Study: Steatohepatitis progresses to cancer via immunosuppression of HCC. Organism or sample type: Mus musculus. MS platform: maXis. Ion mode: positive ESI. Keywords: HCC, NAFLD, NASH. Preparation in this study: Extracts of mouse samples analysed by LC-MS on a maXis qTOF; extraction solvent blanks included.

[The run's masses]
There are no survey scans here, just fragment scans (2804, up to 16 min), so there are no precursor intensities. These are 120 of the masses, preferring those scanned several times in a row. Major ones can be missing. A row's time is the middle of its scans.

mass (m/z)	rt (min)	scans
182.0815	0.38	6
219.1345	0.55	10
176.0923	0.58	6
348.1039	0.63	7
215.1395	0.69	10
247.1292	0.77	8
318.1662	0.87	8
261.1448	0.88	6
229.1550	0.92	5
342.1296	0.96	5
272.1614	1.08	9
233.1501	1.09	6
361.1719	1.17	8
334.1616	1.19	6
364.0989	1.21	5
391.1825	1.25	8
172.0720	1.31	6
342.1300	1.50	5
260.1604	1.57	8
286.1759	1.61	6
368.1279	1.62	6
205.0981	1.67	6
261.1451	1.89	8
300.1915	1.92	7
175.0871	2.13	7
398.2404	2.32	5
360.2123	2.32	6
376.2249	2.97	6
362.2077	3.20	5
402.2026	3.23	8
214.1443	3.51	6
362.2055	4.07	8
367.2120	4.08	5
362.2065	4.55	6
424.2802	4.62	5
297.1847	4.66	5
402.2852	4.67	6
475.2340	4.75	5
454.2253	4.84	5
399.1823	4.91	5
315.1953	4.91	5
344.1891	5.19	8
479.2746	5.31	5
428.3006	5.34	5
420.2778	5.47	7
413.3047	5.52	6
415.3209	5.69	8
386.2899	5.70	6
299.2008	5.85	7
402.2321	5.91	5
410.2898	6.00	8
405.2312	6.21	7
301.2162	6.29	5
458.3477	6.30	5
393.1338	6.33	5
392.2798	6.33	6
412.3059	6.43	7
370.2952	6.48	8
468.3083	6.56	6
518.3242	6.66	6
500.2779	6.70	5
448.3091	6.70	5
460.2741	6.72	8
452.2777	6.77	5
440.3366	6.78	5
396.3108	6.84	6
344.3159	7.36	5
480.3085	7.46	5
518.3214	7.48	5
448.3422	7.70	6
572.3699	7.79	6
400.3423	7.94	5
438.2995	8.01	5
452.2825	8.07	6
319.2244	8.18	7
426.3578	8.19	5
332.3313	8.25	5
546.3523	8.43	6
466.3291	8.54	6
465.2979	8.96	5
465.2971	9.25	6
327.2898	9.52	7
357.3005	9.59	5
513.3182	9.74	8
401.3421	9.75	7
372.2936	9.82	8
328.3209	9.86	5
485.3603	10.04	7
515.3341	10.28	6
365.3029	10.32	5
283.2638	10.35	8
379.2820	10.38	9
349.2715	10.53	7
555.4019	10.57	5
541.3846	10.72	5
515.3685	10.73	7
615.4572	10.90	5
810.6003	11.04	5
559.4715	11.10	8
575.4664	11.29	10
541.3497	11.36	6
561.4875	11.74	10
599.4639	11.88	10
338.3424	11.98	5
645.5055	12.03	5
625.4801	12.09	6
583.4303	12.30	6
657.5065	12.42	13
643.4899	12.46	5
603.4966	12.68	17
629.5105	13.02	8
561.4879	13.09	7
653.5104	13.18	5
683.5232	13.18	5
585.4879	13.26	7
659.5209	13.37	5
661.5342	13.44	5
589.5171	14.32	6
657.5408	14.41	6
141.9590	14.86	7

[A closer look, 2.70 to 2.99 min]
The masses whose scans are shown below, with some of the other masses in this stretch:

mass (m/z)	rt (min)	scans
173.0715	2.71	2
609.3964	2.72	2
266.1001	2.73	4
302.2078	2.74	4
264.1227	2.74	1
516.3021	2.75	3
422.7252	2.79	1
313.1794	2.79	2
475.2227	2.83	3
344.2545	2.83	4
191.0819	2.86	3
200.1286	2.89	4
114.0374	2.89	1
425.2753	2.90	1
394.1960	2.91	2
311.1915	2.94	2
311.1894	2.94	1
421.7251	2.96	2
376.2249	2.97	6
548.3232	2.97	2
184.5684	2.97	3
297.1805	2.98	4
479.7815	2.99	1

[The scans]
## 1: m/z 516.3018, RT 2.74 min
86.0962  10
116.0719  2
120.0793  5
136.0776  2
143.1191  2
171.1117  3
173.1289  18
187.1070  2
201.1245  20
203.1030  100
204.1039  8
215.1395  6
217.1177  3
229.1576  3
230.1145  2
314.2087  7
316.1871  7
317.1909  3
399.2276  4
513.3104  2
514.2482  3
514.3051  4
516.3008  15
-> Fragments: 316.1871 C14H26N3O5+, 203.1030 C8H15N2O4+, 173.1289 C8H17N2O2+, 86.0962 C5H12N+. Ion C23H42N5O8+, likely [M+H]+ of C23H41N5O8; structure open.

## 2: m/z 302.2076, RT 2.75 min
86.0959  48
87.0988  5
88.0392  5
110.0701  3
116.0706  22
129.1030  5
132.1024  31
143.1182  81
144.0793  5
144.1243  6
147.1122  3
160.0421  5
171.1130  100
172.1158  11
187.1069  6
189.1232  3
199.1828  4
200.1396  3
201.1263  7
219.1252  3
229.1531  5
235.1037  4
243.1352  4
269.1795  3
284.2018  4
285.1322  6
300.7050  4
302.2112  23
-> Fragments: 187.1069 C8H15N2O3+, 171.1130 C8H15N2O2+, 143.1182 C7H15N2O+, 132.1024 C6H14NO2+, 116.0706 C5H10NO2+, 86.0959 C5H12N+. Ion C14H28N3O4+, likely [M+H]+ of C14H27N3O4; structure open.
Candidates for C14H27N3O4 [M+H]+, with the chance of each: 7% Gly-Leu-Ile, CCC(C)C(NC(=O)C(CC(C)C)NC(=O)CN)C(=O)O | 5% Gly-Leu-Leu, CC(C)CC(NC(=O)C(CC(C)C)NC(=O)CN)C(=O)O | 4% CC(C)CC(N)C(=O)NCC(=O)NC(CC(C)C)C(=O)O | 4% Gly-Ile-Leu, CCC(C)C(NC(=O)CN)C(=O)NC(CC(C)C)C(=O)O | 4% Gly-Ile-Ile, CCC(C)C(NC(=O)C(NC(=O)CN)C(C)CC)C(=O)O | 76% other

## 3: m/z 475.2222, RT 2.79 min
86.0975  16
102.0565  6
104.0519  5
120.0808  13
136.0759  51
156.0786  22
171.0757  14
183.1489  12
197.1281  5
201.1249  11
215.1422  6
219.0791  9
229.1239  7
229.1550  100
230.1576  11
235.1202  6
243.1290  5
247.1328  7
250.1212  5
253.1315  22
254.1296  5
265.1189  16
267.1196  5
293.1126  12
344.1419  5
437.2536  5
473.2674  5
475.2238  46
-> Ion C20H35N4O7S+, likely [M+H]+ of C20H34N4O7S; structure open. A better scan would help confirm this.
Candidates for C20H34N4O7S [M+H]+, with the chance of each: 8% CCC(C)C(NC(=O)C1CCCN1C(=O)C(CCSC)NC(=O)C(N)CC(=O)O)C(=O)O (in silico) | 3% CSCCC(NC(=O)C(N)CC(=O)O)C(=O)N1CCCC1C(=O)NC(CC(C)C)C(=O)O (in silico) | 89% other

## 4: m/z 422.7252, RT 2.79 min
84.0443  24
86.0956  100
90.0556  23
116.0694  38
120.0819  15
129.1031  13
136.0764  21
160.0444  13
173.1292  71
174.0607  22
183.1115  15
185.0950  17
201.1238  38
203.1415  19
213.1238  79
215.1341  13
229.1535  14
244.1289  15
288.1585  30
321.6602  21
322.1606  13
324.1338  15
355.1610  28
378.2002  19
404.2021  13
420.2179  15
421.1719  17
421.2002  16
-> By mass alone: 136.0764 C8H10NO+, 129.1031 C6H13N2O+, 90.0556 C3H8NO2+, 84.0443 C4H6NO+. Possible markers: 136.0764 (tyrosine immonium), 84.0443 (glutamate or glutamine fragment).

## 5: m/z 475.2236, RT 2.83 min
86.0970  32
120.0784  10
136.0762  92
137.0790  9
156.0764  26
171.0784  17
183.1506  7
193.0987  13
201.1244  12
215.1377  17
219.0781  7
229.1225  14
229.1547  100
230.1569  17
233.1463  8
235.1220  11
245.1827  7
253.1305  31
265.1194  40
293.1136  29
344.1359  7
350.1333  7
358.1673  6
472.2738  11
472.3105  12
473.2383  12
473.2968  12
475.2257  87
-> By mass alone: 156.0764 C6H10N3O2+, 136.0762 C8H10NO+, 86.0970 C5H12N+. Possible markers: 136.0762 (tyrosine immonium), 86.0970 (leucine or isoleucine immonium).

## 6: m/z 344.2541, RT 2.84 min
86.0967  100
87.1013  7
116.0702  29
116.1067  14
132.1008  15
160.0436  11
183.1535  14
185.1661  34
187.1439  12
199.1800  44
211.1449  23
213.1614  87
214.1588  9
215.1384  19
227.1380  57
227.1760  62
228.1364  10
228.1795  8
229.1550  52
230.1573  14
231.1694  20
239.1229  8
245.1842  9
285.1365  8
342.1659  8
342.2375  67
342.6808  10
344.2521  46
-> Ion C17H34N3O4+, likely [M+H]+ of C17H33N3O4; structure open.

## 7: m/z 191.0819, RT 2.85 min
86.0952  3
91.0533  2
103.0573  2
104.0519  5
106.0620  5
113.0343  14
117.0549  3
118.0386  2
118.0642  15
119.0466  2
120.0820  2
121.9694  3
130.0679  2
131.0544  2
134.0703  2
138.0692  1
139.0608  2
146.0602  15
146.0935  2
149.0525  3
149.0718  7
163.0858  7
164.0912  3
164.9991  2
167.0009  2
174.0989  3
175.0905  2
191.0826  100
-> Losses from the precursor: C2H2O to 149.0718, CH3NO to 146.0602, C6H6 to 113.0343. Ion formula probably C10H11N2O2+. A better scan would help confirm this.

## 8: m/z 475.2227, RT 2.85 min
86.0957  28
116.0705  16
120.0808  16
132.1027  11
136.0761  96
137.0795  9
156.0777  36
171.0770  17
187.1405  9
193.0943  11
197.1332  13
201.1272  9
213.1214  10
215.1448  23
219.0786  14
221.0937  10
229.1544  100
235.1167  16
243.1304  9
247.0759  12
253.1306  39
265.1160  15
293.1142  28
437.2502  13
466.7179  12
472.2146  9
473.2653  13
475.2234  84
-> Ion C20H35N4O7S+, likely [M+H]+ of C20H34N4O7S; structure open. A better scan would help confirm this.

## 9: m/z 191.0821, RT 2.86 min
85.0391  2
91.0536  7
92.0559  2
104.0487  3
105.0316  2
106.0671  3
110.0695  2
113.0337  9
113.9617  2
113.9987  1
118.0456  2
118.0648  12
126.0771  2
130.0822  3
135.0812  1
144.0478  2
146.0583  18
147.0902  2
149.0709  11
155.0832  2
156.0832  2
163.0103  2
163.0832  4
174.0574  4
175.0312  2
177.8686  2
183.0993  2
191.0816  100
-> Losses from the precursor: C2H2O to 149.0709. Ion formula probably C10H11N2O2+. A better scan would help confirm this.

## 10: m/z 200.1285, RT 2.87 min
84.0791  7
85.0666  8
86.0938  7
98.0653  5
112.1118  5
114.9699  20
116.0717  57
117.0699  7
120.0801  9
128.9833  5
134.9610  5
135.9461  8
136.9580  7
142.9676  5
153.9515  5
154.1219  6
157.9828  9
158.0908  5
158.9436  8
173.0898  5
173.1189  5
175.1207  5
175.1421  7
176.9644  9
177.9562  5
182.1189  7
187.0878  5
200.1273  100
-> Losses from the precursor: H2O to 182.1189. Ion C10H18NO3+, likely [M+H]+ of C10H17NO3; structure open.

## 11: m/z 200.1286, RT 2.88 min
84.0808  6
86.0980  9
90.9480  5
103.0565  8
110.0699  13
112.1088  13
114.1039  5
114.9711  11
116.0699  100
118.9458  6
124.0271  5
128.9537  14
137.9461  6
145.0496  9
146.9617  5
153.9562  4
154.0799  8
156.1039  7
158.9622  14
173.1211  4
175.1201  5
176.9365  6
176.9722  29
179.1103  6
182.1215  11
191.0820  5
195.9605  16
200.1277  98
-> Assigned product ions: 116.0699 C5H10NO2+, 84.0808 C5H10N+. Ion C10H18NO3+, likely [M+H]+ of C10H17NO3; structure open.

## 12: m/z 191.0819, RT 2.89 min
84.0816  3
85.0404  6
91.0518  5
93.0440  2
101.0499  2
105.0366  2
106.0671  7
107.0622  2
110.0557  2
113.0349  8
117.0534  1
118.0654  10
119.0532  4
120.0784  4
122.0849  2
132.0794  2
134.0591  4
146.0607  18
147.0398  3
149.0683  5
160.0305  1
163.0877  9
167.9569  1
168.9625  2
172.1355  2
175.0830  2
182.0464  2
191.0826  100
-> Losses from the precursor: CO to 163.0877, CH3NO to 146.0607, C6H6 to 113.0349. Assigned product ions: 163.0877 C9H11N2O+, 146.0607 C9H8NO+, 118.0654 C8H8N+, 113.0349 C4H5N2O2+. Ion C10H11N2O2+, likely [M+H]+ of C10H10N2O2; structure open.

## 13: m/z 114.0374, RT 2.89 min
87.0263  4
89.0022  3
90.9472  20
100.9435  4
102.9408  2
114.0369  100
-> Losses from the precursor: HCN to 87.0263. Ion formula probably C5H8NS+.

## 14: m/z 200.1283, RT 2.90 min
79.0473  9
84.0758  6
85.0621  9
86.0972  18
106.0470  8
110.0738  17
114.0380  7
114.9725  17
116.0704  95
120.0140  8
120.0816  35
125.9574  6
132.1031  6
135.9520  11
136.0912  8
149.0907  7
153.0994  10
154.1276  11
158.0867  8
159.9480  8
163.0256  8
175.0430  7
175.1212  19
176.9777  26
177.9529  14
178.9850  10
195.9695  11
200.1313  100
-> By mass alone: 116.0704 C5H10NO2+, 86.0972 C5H12N+. Possible markers: 86.0972 (leucine or isoleucine immonium). Candidate ion formulas, none certain: C10H18NO3+, score 0.20.

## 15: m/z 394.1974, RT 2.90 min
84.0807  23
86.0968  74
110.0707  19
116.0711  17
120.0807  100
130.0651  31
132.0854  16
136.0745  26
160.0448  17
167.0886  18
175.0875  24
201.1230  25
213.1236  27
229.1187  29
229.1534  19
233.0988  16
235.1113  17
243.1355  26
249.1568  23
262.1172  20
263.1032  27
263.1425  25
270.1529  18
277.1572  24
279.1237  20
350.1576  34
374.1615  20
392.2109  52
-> By mass alone: 130.0651 C9H8N+, 120.0807 C8H10N+, 110.0707 C5H8N3+, 86.0968 C5H12N+, 84.0807 C5H10N+. Possible markers: 130.0651 (indole methylene), 120.0807 (phenylalanine immonium), 110.0707 (histidine immonium).

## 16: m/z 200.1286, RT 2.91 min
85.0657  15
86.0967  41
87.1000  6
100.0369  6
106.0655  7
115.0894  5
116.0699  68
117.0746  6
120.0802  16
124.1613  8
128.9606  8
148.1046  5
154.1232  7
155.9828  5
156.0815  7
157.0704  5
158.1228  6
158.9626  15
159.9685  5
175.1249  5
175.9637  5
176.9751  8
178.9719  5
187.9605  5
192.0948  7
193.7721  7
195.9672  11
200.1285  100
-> Losses from the precursor: CH2O2 to 154.1232. Ion C10H18NO3+, likely [M+H]+ of C10H17NO3; structure open. Class: Carboxylic acids and derivatives.

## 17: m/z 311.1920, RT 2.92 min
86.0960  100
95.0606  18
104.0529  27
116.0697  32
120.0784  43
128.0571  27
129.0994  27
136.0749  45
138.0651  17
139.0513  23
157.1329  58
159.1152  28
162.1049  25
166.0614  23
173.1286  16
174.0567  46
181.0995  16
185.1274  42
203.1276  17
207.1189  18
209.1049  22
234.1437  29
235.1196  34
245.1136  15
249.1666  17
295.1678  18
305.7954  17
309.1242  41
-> By mass alone: 173.1286 C8H17N2O2+, 95.0606 C5H7N2+, 86.0960 C5H12N+. Possible markers: 86.0960 (leucine or isoleucine immonium).

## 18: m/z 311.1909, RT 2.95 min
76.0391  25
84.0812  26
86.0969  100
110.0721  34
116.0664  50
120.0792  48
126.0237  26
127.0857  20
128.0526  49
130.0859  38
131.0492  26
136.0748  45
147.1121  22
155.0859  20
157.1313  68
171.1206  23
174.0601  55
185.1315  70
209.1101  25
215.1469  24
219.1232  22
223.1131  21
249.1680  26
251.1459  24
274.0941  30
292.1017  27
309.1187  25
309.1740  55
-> By mass alone: 86.0969 C5H12N+, 84.0812 C5H10N+, 76.0391 C2H6NO2+. Possible markers: 86.0969 (leucine or isoleucine immonium), 84.0812 (lysine or pipecolate immonium).

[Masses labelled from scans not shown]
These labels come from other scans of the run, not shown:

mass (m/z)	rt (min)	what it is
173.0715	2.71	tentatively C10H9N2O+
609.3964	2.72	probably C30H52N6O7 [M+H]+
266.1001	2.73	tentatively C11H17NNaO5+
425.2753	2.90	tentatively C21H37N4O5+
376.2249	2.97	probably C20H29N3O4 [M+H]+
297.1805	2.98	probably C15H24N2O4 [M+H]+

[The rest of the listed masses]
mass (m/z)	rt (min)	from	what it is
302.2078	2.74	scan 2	probably C14H27N3O4 [M+H]+
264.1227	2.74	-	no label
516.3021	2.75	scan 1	probably C23H41N5O8 [M+H]+
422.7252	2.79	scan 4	no label
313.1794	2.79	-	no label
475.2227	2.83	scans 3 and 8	probably C20H34N4O7S [M+H]+
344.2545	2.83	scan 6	probably C17H33N3O4 [M+H]+
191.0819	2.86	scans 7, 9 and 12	probably C10H10N2O2 [M+H]+
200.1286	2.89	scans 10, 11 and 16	probably C10H17NO3 [M+H]+
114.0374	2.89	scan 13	tentatively C5H8NS+
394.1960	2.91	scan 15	no label
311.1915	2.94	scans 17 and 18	no label
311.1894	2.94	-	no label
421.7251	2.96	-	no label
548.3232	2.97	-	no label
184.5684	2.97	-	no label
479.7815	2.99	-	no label